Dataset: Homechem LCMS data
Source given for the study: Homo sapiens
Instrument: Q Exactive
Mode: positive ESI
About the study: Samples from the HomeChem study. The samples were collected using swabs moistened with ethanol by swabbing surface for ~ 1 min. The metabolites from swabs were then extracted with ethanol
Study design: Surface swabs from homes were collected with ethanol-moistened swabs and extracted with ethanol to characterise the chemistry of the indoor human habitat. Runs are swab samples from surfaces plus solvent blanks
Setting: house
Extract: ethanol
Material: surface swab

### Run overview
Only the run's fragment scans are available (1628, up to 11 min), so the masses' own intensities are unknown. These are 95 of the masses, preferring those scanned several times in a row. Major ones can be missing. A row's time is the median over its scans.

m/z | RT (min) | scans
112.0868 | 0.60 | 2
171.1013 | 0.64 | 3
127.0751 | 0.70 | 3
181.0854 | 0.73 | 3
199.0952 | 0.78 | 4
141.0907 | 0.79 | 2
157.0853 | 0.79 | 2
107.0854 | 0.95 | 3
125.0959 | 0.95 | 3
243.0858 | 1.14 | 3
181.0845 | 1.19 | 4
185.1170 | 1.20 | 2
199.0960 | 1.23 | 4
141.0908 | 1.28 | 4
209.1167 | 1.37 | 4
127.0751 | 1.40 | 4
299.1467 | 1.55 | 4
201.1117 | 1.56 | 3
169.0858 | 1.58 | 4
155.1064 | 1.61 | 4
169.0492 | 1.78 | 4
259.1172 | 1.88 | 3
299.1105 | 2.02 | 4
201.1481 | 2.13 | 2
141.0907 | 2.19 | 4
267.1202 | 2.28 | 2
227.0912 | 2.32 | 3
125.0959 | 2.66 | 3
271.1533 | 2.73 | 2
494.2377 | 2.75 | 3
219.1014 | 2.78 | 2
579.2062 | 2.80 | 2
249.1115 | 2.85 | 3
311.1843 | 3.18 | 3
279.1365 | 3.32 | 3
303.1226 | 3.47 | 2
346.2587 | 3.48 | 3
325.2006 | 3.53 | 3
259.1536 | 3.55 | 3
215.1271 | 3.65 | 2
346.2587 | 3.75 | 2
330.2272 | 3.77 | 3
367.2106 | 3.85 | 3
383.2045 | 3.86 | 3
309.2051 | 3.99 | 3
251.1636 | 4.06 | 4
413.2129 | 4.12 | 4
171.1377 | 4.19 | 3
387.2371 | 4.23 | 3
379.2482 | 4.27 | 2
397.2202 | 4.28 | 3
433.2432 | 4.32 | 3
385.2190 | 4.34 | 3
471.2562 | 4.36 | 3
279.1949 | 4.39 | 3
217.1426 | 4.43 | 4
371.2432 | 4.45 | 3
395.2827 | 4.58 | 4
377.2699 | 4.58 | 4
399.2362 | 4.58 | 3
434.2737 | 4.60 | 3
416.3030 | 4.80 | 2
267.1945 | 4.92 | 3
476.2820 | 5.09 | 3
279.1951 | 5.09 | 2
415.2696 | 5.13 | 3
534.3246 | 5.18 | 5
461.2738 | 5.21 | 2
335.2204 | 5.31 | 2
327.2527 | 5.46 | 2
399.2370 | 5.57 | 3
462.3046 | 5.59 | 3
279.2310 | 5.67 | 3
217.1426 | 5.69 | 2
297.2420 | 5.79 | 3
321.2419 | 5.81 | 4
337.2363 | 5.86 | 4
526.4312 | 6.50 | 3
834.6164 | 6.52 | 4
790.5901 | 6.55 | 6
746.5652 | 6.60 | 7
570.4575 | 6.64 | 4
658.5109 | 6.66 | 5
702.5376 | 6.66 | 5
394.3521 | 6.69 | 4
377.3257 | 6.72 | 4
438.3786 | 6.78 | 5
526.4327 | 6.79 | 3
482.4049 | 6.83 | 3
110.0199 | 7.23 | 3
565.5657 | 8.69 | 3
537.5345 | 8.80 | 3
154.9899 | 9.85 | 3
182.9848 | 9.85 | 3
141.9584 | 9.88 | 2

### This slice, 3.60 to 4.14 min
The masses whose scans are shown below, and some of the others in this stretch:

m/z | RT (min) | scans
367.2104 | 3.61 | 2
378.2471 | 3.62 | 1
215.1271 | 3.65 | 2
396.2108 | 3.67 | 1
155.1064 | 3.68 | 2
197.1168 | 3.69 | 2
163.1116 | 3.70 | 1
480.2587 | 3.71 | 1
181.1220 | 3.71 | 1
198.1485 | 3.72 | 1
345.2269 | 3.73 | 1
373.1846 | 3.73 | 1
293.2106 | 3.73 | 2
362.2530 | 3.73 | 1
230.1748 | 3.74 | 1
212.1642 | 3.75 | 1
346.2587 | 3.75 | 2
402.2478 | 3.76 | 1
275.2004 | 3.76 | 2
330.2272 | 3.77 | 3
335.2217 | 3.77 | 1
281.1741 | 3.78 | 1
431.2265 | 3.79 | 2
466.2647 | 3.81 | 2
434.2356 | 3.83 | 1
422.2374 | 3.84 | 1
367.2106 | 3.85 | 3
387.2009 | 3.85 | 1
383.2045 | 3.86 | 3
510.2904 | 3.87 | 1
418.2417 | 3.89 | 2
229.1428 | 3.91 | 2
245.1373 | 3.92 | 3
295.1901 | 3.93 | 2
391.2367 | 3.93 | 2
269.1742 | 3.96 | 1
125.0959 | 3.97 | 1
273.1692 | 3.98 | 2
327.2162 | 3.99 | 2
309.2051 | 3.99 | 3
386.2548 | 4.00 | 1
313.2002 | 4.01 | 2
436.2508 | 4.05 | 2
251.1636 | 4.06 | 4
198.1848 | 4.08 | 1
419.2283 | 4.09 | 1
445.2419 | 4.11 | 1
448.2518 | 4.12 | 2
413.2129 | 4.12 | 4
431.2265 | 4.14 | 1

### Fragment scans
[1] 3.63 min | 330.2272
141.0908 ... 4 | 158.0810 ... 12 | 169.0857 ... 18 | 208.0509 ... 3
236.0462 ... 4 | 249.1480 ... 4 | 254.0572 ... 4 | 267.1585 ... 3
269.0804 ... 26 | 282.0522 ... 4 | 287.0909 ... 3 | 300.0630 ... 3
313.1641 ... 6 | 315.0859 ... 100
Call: Composition C17H32NO5+; not identified further. This scan alone may not settle the call. Some main peaks are unassigned, so the spectrum may be mixed.

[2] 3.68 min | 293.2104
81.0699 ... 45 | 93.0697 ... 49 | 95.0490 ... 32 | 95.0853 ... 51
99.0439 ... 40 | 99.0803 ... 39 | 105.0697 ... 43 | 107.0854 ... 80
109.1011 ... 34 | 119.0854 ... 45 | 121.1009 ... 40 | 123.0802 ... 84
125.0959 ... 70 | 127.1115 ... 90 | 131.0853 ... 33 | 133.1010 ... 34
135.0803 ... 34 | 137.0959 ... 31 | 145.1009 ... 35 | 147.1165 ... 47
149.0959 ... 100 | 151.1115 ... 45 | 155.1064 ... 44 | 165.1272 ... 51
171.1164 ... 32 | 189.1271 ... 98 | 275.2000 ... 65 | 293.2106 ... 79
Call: Composition C18H29O3+; not identified further. May be an in-source fragment. Estimated probability 1.00.
Peaks: 81.0699 C6H9+; 93.0697 C7H9+; 95.0490 C6H7O+; 95.0853 C7H11+; 99.0439 C5H7O2+; 99.0803 C6H11O+; 105.0697 C8H9+; 107.0854 C8H11+; 109.1011 C8H13+; 119.0854 C9H11+; 127.1115 C8H15O+; 131.0853 C10H11+; 133.1010 C10H13+; 137.0959 C9H13O+; 145.1009 C11H13+; 147.1165 C11H15+; 149.0959 C10H13O+; 151.1115 C10H15O+; 155.1064 C9H15O2+; 165.1272 C11H17O+; 189.1271 C13H17O+; 275.2000 C18H27O2+ (H2O lost); 293.2106 C18H29O3+ precursor

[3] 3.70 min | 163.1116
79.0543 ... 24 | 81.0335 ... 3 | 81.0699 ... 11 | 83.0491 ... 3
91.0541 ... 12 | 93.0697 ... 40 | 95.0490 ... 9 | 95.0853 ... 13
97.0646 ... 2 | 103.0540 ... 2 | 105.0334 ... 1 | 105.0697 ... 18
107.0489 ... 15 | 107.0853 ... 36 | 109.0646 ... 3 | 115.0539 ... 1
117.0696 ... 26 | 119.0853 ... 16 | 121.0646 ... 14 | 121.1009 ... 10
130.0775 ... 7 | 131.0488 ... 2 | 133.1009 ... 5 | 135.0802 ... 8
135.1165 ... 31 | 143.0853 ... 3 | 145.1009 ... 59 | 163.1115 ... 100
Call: Composition C11H15O+; not identified further. Estimated probability 1.00.
Peaks: 79.0543 C6H7+ (C5H8O lost); 81.0335 C5H5O+ (C6H10 lost); 81.0699 C6H9+ (C5H6O lost); 83.0491 C5H7O+ (C6H8 lost); 91.0541 C7H7+ (C4H8O lost); 93.0697 C7H9+ (C4H6O lost); 95.0490 C6H7O+ (C5H8 lost); 95.0853 C7H11+ (C4H4O lost); 103.0540 C8H7+ (C3H8O lost); 105.0697 C8H9+ (C3H6O lost); 107.0489 C7H7O+ (C4H8 lost); 107.0853 C8H11+ (C3H4O lost); 109.0646 C7H9O+ (C4H6 lost); 117.0696 C9H9+ (C2H6O lost); 119.0853 C9H11+ (C2H4O lost); 121.0646 C8H9O+ (C3H6 lost); 130.0775 C10H10+•; 133.1009 C10H13+ (CH2O lost); 135.1165 C10H15+ (CO lost); 145.1009 C11H13+ (H2O lost); 163.1115 C11H15O+ precursor

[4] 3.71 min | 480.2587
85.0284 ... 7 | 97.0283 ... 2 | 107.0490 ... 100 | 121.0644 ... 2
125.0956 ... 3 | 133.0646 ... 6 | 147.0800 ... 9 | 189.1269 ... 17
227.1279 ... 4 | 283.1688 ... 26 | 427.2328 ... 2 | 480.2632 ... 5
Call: Neutral formula C25H34O8 ([M+NH4]+); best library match 2-[1,7-bis(4-hydroxyphenyl)heptan-3-yloxy]-6-(hydroxymethyl)oxane-3,4,5-triol, SMILES OCC1OC(OC(CCCCc2ccc(O)cc2)CCc2ccc(O)cc2)C(O)C(O)C1O. No standard was run, so an isomer is possible. Class: Diarylheptanoids.
Peaks: 85.0284 C4H5O2+; 107.0490 C7H7O+; 133.0646 C9H9O+; 147.0800 C10H11O+; 189.1269 C13H17O+; 283.1688 C19H23O2+; 480.2632 C25H38NO8+ precursor

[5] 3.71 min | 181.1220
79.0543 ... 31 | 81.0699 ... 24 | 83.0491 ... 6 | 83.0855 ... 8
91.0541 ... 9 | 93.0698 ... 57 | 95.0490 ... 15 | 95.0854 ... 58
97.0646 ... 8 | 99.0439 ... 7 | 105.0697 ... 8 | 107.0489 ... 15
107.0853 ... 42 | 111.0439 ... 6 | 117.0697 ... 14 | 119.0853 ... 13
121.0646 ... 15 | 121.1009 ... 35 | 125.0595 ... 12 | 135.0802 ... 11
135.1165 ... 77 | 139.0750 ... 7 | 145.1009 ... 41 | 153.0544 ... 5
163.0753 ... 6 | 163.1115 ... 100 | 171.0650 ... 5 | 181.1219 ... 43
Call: Formula C11H16O2, ion [M+H]+. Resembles Dihydroactinidiolide (CC1(C)CCCC2(C)OC(=O)C=C12) but not peak for peak; possibly an isomer. Class: Organoheterocyclic compounds / Benzofurans.
Peaks: 79.0543 C6H7+; 81.0699 C6H9+; 83.0855 C6H11+ (C5H6O2 lost); 91.0541 C7H7+ (C4H10O2 lost); 93.0698 C7H9+ (C4H8O2 lost); 95.0854 C7H11+ (C4H6O2 lost); 97.0646 C6H9O+ (C5H8O lost); 105.0697 C8H9+ (C3H8O2 lost); 107.0489 C7H7O+ (C4H10O lost); 107.0853 C8H11+ (C3H6O2 lost); 111.0439 C6H7O2+ (C5H10 lost); 119.0853 C9H11+ (C2H6O2 lost); 121.0646 C8H9O+ (C3H8O lost); 125.0595 C7H9O2+ (C4H8 lost); 135.1165 C10H15+ (CH2O2 lost); 139.0750 C8H11O2+ (C3H6 lost); 145.1009 C11H13+ (2 H2O lost); 163.1115 C11H15O+ (H2O lost); 181.1219 C11H17O2+ precursor

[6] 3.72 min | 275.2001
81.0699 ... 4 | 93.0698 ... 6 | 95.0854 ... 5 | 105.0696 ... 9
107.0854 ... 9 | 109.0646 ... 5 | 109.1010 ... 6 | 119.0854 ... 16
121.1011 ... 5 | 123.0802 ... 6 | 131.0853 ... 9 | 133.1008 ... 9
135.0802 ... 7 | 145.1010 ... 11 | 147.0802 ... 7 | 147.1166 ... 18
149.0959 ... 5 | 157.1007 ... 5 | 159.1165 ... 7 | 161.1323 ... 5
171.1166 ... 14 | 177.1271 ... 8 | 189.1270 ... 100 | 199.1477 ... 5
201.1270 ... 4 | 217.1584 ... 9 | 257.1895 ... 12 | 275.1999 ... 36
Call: Composition C18H27O2+; not identified further. May be an in-source fragment. Estimated probability 1.00.
Peaks: 81.0699 C6H9+; 93.0698 C7H9+; 95.0854 C7H11+; 105.0696 C8H9+; 107.0854 C8H11+; 109.0646 C7H9O+; 109.1010 C8H13+; 119.0854 C9H11+; 131.0853 C10H11+; 133.1008 C10H13+; 145.1010 C11H13+; 147.0802 C10H11O+; 147.1166 C11H15+; 149.0959 C10H13O+; 157.1007 C12H13+; 159.1165 C12H15+; 161.1323 C12H17+; 171.1166 C13H15+; 177.1271 C12H17O+ (C6H10O lost); 189.1270 C13H17O+ (C5H10O lost); 199.1477 C15H19+ (C3H8O2 lost); 201.1270 C14H17O+ (C4H10O lost); 217.1584 C15H21O+ (C3H6O lost); 257.1895 C18H25O+ (H2O lost); 275.1999 C18H27O2+ precursor

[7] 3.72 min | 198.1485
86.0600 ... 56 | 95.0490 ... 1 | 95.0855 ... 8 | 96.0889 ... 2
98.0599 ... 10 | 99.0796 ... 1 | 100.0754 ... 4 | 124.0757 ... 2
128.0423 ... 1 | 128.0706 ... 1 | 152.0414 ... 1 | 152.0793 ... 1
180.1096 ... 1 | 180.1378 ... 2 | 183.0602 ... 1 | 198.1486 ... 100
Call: Composition C11H20NO2+; not identified further. Estimated probability 1.00. Likely class: Pyrrolidines.
Peaks: 86.0600 C4H8NO+; 95.0855 C7H11+; 98.0599 C5H8NO+; 100.0754 C5H10NO+ (C6H10O lost); 198.1486 C11H20NO2+ precursor

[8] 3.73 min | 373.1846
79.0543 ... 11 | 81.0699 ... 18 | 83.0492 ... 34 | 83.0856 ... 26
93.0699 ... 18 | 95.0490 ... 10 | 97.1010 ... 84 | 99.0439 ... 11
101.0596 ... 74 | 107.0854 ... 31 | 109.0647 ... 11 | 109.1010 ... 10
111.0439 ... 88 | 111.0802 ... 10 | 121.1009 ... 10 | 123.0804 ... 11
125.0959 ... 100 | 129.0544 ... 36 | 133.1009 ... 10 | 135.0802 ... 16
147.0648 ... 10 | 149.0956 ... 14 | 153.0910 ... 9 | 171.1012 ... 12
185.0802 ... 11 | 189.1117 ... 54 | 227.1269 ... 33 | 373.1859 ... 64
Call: Composition C18H29O8+; not identified further. This ion alone may not settle the call. Estimated probability 0.90.
Peaks: 79.0543 C6H7+; 81.0699 C6H9+; 83.0492 C5H7O+; 83.0856 C6H11+; 93.0699 C7H9+; 95.0490 C6H7O+; 97.1010 C7H13+; 99.0439 C5H7O2+; 101.0596 C5H9O2+; 107.0854 C8H11+; 109.0647 C7H9O+; 109.1010 C8H13+; 111.0439 C6H7O2+; 111.0802 C7H11O+; 129.0544 C6H9O3+; 133.1009 C10H13+; 147.0648 C6H11O4+; 149.0956 C10H13O+; 153.0910 C9H13O2+; 171.1012 C9H15O3+; 185.0802 C9H13O4+; 189.1117 C9H17O4+; 227.1269 C12H19O4+; 373.1859 C18H29O8+ precursor

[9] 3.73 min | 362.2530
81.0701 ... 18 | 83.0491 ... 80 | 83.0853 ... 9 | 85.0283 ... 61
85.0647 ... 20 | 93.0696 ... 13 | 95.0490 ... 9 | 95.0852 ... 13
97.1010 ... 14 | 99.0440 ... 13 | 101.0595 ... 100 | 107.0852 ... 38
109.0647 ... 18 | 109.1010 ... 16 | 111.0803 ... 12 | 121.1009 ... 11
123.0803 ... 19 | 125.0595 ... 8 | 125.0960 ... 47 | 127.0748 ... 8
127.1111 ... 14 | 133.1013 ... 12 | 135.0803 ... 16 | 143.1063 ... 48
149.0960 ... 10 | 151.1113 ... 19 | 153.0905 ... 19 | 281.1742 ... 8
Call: Ion C18H36NO6+, likely [M+NH4]+ of C18H32O6; structure open. Estimated probability 0.96.
Peaks: 81.0701 C6H9+; 83.0491 C5H7O+; 83.0853 C6H11+; 85.0283 C4H5O2+; 85.0647 C5H9O+; 93.0696 C7H9+; 95.0490 C6H7O+; 95.0852 C7H11+; 97.1010 C7H13+; 99.0440 C5H7O2+; 101.0595 C5H9O2+; 107.0852 C8H11+; 109.0647 C7H9O+; 109.1010 C8H13+; 111.0803 C7H11O+; 125.0595 C7H9O2+; 127.0748 C7H11O2+; 127.1111 C8H15O+; 133.1013 C10H13+; 143.1063 C8H15O2+; 149.0960 C10H13O+; 151.1113 C10H15O+; 153.0905 C9H13O2+; 281.1742 C16H25O4+

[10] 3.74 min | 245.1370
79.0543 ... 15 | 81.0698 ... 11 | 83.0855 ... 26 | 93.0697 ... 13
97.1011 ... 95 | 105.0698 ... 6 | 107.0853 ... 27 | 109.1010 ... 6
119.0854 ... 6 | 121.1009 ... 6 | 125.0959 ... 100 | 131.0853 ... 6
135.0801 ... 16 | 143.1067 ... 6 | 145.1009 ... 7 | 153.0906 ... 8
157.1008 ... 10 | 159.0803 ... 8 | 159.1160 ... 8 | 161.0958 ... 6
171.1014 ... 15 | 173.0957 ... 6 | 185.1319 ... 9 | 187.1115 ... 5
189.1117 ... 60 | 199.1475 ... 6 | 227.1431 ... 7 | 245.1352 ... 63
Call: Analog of Diethyl 2-methyl-3-oxosuccinate (CCOC(=O)C(=O)C(C)C(=O)OCC); mass difference +42.0470, +C3H6. Formula C12H20O5, [M+H]+. The link is tentative.
Peaks: 79.0543 C6H7+; 81.0698 C6H9+; 83.0855 C6H11+; 93.0697 C7H9+; 97.1011 C7H13+; 107.0853 C8H11+; 109.1010 C8H13+; 153.0906 C9H13O2+ (C3H8O3 lost); 161.0958 C11H13O+; 171.1014 C9H15O3+ (C3H6O2 lost); 189.1117 C9H17O4+ (C3H4O lost); 245.1352 C12H21O5+ precursor

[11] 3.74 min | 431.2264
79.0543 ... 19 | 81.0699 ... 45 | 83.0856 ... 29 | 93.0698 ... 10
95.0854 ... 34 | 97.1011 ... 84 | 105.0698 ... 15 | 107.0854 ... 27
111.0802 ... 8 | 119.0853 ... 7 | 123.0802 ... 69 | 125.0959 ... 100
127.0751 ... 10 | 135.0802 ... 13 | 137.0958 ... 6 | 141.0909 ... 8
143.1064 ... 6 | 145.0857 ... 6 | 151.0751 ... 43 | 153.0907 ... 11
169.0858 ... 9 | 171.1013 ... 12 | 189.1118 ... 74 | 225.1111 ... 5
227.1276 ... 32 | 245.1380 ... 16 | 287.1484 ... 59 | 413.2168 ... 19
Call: Composition C21H35O9+; not identified further. Estimated probability 0.97.
Peaks: 79.0543 C6H7+; 81.0699 C6H9+; 83.0856 C6H11+; 93.0698 C7H9+; 95.0854 C7H11+; 97.1011 C7H13+; 105.0698 C8H9+; 107.0854 C8H11+; 111.0802 C7H11O+; 119.0853 C9H11+; 127.0751 C7H11O2+; 137.0958 C9H13O+; 141.0909 C8H13O2+; 143.1064 C8H15O2+; 145.0857 C7H13O3+; 151.0751 C9H11O2+; 153.0907 C9H13O2+; 169.0858 C9H13O3+; 171.1013 C9H15O3+; 189.1118 C9H17O4+; 225.1111 C12H17O4+; 227.1276 C12H19O4+; 245.1380 C12H21O5+; 287.1484 C14H23O6+; 413.2168 C21H33O8+ (H2O lost)

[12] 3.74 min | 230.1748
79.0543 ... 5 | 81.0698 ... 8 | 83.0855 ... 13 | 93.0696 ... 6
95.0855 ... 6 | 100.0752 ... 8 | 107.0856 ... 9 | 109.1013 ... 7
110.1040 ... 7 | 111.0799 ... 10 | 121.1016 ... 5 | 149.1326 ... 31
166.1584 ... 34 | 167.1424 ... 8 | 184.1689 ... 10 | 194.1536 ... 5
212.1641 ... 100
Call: Ion C12H24NO3+, likely [M+H]+ of C12H23NO3; structure open. Estimated probability 0.98. Likely class: Fatty Acyls.
Structure candidates for C12H23NO3 [M+H]+, most likely first: 12-amino-12-oxododecanoic acid, NC(=O)CCCCCCCCCCC(=O)O (in silico): 21%; other: 79%
Peaks: 79.0543 C6H7+; 81.0698 C6H9+; 83.0855 C6H11+; 93.0696 C7H9+; 95.0855 C7H11+; 100.0752 C5H10NO+; 107.0856 C8H11+; 109.1013 C8H13+; 111.0799 C7H11O+; 149.1326 C11H17+; 166.1584 C11H20N+ (CH2O2 + H2O lost); 167.1424 C11H19O+ (CH5NO2 lost); 184.1689 C11H22NO+ (CH2O2 lost); 194.1536 C12H20NO+ (2 H2O lost); 212.1641 C12H22NO2+ (H2O lost)

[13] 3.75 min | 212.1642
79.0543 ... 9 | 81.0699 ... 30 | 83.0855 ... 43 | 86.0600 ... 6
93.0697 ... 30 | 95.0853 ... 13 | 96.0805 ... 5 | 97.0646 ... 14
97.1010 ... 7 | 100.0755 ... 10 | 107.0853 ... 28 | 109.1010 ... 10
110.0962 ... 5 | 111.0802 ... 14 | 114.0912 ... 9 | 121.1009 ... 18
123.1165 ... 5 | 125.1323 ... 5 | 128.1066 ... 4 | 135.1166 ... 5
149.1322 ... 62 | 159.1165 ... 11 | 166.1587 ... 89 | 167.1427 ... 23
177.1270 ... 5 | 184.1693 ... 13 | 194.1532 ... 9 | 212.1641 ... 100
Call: Appears at about the same time as scan 12, and the two masses fit one molecule, C12H23NO3, as [M+H]+ there and [M+H-H2O]+ here. The ion is then C12H22NO2+.
Peaks: 79.0543 C6H7+; 81.0699 C6H9+; 83.0855 C6H11+; 86.0600 C4H8NO+; 93.0697 C7H9+; 95.0853 C7H11+; 96.0805 C6H10N+; 97.0646 C6H9O+; 97.1010 C7H13+; 100.0755 C5H10NO+; 107.0853 C8H11+; 109.1010 C8H13+; 110.0962 C7H12N+; 111.0802 C7H11O+; 114.0912 C6H12NO+ (C6H10O lost); 123.1165 C9H15+ (C3H7NO2 lost); 125.1323 C9H17+ (C3H5NO2 lost); 128.1066 C7H14NO+ (C5H8O lost); 135.1166 C10H15+ (C2H7NO2 lost); 149.1322 C11H17+ (CH5NO2 lost); 159.1165 C12H15+ (2 H2O + NH3 lost); 166.1587 C11H20N+ (CH2O2 lost); 167.1427 C11H19O+ (CH3NO lost); 177.1270 C12H17O+ (H2O + NH3 lost); 184.1693 C11H22NO+ (CO lost); 194.1532 C12H20NO+ (H2O lost); 212.1641 C12H22NO2+ precursor

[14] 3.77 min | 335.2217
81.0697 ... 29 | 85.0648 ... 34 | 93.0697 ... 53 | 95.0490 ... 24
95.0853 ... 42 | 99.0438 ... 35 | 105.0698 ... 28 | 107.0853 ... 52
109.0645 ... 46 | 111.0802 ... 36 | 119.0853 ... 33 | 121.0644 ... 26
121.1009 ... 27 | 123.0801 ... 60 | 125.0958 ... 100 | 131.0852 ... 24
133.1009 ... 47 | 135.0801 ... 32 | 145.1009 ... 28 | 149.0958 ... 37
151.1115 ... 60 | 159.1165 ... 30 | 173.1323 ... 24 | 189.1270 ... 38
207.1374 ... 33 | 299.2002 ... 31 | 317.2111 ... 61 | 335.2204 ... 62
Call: Composition C20H31O4+; not identified further. Estimated probability 1.00.
Peaks: 81.0697 C6H9+; 85.0648 C5H9O+; 93.0697 C7H9+; 95.0490 C6H7O+; 95.0853 C7H11+; 99.0438 C5H7O2+; 105.0698 C8H9+; 107.0853 C8H11+; 109.0645 C7H9O+; 111.0802 C7H11O+; 119.0853 C9H11+; 121.0644 C8H9O+; 131.0852 C10H11+; 133.1009 C10H13+; 145.1009 C11H13+; 149.0958 C10H13O+; 151.1115 C10H15O+; 159.1165 C12H15+; 173.1323 C13H17+; 189.1270 C13H17O+; 207.1374 C13H19O2+; 299.2002 C20H27O2+ (2 H2O lost); 317.2111 C20H29O3+ (H2O lost); 335.2204 C20H31O4+ precursor

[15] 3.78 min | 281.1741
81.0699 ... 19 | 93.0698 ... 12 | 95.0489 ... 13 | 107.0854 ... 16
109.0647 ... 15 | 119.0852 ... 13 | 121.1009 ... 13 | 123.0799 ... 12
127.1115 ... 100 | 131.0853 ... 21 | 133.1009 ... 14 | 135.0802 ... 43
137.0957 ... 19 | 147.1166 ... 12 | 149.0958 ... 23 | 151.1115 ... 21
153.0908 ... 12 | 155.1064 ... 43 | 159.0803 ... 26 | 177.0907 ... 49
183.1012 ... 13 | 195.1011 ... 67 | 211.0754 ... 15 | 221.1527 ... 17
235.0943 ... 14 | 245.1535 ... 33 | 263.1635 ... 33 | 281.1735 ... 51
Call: Composition C16H25O4+; not identified further. Estimated probability 0.99.
Peaks: 81.0699 C6H9+; 93.0698 C7H9+; 95.0489 C6H7O+; 107.0854 C8H11+; 109.0647 C7H9O+; 119.0852 C9H11+; 127.1115 C8H15O+; 131.0853 C10H11+; 133.1009 C10H13+; 137.0957 C9H13O+; 147.1166 C11H15+; 149.0958 C10H13O+; 151.1115 C10H15O+; 153.0908 C9H13O2+; 155.1064 C9H15O2+; 177.0907 C11H13O2+; 183.1012 C10H15O3+ (C6H10O lost); 195.1011 C11H15O3+ (C5H10O lost); 221.1527 C14H21O2+ (C2H4O2 lost); 245.1535 C16H21O2+ (2 H2O lost); 263.1635 C16H23O3+ (H2O lost); 281.1735 C16H25O4+ precursor

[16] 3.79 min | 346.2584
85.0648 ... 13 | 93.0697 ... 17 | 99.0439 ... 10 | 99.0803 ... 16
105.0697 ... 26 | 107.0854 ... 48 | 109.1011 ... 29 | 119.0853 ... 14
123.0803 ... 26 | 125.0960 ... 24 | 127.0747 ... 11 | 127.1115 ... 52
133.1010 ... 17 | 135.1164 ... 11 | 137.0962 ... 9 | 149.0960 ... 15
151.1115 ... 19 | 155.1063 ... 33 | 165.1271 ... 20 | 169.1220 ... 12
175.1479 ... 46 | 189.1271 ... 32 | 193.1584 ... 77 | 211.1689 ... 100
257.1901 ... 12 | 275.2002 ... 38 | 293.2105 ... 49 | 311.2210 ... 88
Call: Ion C18H36NO5+, likely [M+NH4]+ of C18H32O5; structure open. Estimated probability 0.91.
Peaks: 85.0648 C5H9O+; 93.0697 C7H9+; 99.0439 C5H7O2+; 99.0803 C6H11O+; 105.0697 C8H9+; 107.0854 C8H11+; 109.1011 C8H13+; 119.0853 C9H11+; 127.0747 C7H11O2+; 127.1115 C8H15O+; 133.1010 C10H13+; 135.1164 C10H15+; 137.0962 C9H13O+; 149.0960 C10H13O+; 151.1115 C10H15O+; 155.1063 C9H15O2+; 165.1271 C11H17O+; 169.1220 C10H17O2+; 175.1479 C13H19+; 189.1271 C13H17O+; 211.1689 C13H23O2+; 257.1901 C18H25O+; 275.2002 C18H27O2+; 293.2105 C18H29O3+ (2 H2O + NH3 lost); 311.2210 C18H31O4+ (H2O + NH3 lost)

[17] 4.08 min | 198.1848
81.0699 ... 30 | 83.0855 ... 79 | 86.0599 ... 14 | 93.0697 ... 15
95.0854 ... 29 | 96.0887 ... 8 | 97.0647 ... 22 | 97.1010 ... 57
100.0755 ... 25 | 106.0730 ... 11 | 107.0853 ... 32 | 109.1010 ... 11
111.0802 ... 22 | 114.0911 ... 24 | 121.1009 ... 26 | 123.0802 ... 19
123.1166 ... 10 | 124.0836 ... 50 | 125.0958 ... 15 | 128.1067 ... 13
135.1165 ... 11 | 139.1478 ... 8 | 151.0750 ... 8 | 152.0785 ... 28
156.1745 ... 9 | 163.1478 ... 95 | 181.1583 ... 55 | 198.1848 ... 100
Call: Level 3: related to the [M+H-H2O]+ ion of 3-hydroxylauric acid, CCCCCCCCCC(O)CC(=O)O, with +HN -O (-0.9840 Da). Ion formula C12H24NO+. Reads as O replaced by NH (such as acid to amide). The link is tentative.
Peaks: 81.0699 C6H9+; 83.0855 C6H11+; 86.0599 C4H8NO+; 93.0697 C7H9+; 95.0854 C7H11+; 97.0647 C6H9O+; 97.1010 C7H13+; 100.0755 C5H10NO+ (C7H14 lost); 107.0853 C8H11+; 109.1010 C8H13+ (C4H11NO lost); 111.0802 C7H11O+ (C5H13N lost); 114.0911 C6H12NO+ (C6H12 lost); 123.1166 C9H15+ (C3H9NO lost); 128.1067 C7H14NO+ (C5H10 lost); 135.1165 C10H15+; 139.1478 C10H19+ (C2H5NO lost); 163.1478 C12H19+ (H2O + NH3 lost); 181.1583 C12H21O+ (NH3 lost); 198.1848 C12H24NO+ precursor

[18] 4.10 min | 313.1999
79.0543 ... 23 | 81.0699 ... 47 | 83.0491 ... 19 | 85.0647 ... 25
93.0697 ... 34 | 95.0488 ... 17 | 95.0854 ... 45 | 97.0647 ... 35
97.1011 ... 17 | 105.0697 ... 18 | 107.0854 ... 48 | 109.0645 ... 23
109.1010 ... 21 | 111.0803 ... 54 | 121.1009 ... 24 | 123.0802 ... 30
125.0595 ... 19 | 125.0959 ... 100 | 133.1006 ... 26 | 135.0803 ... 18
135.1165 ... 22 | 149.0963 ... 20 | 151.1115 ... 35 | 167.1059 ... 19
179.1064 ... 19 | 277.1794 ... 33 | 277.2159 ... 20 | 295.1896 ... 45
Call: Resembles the [M+H-H2O]+ spectrum of FA 18:2;O3 (m/z 311.2217); the precursor differs by +O -CH2. Ion formula C17H29O5+. The formula is firmer than the structure.
Peaks: 79.0543 C6H7+; 81.0699 C6H9+; 83.0491 C5H7O+; 85.0647 C5H9O+; 93.0697 C7H9+; 95.0488 C6H7O+; 95.0854 C7H11+; 97.0647 C6H9O+; 97.1011 C7H13+; 105.0697 C8H9+; 107.0854 C8H11+; 109.0645 C7H9O+; 109.1010 C8H13+; 111.0803 C7H11O+; 125.0595 C7H9O2+; 133.1006 C10H13+; 135.1165 C10H15+; 149.0963 C10H13O+; 151.1115 C10H15O+; 167.1059 C10H15O2+; 179.1064 C11H15O2+; 277.1794 C17H25O3+ (2 H2O lost); 295.1896 C17H27O4+ (H2O lost)

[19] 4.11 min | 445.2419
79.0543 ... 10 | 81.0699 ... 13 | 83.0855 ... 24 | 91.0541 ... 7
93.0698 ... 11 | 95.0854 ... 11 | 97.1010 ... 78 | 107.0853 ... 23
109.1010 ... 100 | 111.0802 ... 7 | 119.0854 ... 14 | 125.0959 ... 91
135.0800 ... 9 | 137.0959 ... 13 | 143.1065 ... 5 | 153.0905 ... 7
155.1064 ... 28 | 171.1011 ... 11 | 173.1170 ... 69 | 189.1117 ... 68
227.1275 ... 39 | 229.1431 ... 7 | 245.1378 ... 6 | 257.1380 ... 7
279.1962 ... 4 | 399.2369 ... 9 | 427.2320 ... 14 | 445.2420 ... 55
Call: Ion formula probably C22H37O9+. Estimated probability 0.88.
Peaks: 79.0543 C6H7+; 81.0699 C6H9+; 83.0855 C6H11+; 91.0541 C7H7+; 93.0698 C7H9+; 95.0854 C7H11+; 97.1010 C7H13+; 107.0853 C8H11+; 109.1010 C8H13+; 111.0802 C7H11O+; 119.0854 C9H11+; 137.0959 C9H13O+; 143.1065 C8H15O2+; 153.0905 C9H13O2+; 155.1064 C9H15O2+; 171.1011 C9H15O3+; 173.1170 C9H17O3+; 189.1117 C9H17O4+; 227.1275 C12H19O4+; 229.1431 C12H21O4+; 245.1378 C12H21O5+; 257.1380 C13H21O5+; 399.2369 C21H35O7+ (CH2O2 lost); 427.2320 C22H35O8+ (H2O lost); 445.2420 C22H37O9+ precursor

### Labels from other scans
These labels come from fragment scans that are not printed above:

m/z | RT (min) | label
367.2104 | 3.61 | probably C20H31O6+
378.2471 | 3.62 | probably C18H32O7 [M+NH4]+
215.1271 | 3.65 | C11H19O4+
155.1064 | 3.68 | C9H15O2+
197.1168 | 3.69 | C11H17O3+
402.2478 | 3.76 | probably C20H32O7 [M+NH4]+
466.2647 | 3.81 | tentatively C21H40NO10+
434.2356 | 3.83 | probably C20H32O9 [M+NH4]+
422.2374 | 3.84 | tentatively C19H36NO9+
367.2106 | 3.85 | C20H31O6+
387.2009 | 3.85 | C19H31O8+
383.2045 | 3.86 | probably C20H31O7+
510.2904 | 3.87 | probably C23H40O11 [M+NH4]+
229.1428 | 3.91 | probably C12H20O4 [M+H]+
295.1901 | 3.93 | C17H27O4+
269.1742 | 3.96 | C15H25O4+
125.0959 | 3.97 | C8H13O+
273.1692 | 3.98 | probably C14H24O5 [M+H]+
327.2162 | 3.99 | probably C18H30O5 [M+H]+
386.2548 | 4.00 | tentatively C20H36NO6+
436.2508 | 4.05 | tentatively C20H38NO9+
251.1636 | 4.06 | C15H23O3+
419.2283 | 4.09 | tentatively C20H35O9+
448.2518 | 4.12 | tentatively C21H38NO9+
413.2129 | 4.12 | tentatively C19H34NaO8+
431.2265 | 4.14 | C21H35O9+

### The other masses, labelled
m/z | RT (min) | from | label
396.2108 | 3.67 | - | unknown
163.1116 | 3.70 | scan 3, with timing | probably [M+H-H2O]+ of the molecule that gives 181.1220 (tentatively Dihydroactinidiolide or an isomer)
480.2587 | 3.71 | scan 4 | putatively 2-[1,7-bis(4-hydroxyphenyl)heptan-3-yloxy]-6-(hydroxymethyl)oxane-3,4,5-triol or an isomer, C25H34O8 [M+NH4]+
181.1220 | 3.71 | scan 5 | tentatively Dihydroactinidiolide or an isomer, C11H16O2 [M+H]+
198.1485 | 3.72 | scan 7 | C11H20NO2+
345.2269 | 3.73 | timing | probably [M+H]+ of the molecule that gives 362.2530 (C18H32O6)
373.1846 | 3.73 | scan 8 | probably C18H29O8+
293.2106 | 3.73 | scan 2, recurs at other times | C18H29O3+ (perhaps background, or a peak's tail)
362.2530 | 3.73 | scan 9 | probably C18H32O6 [M+NH4]+
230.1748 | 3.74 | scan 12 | probably C12H23NO3 [M+H]+
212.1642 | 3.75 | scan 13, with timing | probably [M+H-H2O]+ of the molecule that gives 230.1748 (C12H23NO3)
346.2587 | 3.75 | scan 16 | probably C18H32O5 [M+NH4]+
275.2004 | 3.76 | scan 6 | C18H27O2+
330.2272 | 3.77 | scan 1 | probably C17H32NO5+ (the spectrum may be mixed)
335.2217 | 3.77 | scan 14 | C20H31O4+
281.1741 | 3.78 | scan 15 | C16H25O4+
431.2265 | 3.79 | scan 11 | C21H35O9+
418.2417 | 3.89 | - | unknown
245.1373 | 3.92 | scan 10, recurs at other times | probably C12H20O5 [M+H]+ (perhaps background, or a peak's tail)
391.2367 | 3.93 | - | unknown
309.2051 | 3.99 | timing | probably [M+H-H2O]+ of the molecule that gives 327.2162 (C18H30O5)
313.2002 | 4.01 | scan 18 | C17H29O5+
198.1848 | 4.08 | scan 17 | C12H24NO+
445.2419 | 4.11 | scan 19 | tentatively C22H37O9+

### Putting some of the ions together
- At 3.71 min, 2 masses probably come from one molecule, tentatively Dihydroactinidiolide or an isomer (C11H16O2): 181.1220 [M+H]+ and 163.1116 [M+H-H2O]+.
- At 3.73 min, 2 masses probably come from one molecule, C18H32O6: 362.2530 [M+NH4]+ and 345.2269 [M+H]+.
- At 3.74 min, 2 masses probably come from one molecule, C12H23NO3: 230.1748 [M+H]+ and 212.1642 [M+H-H2O]+.
- At 3.99 min, 2 masses probably come from one molecule, C18H30O5: 327.2162 [M+H]+ and 309.2051 [M+H-H2O]+.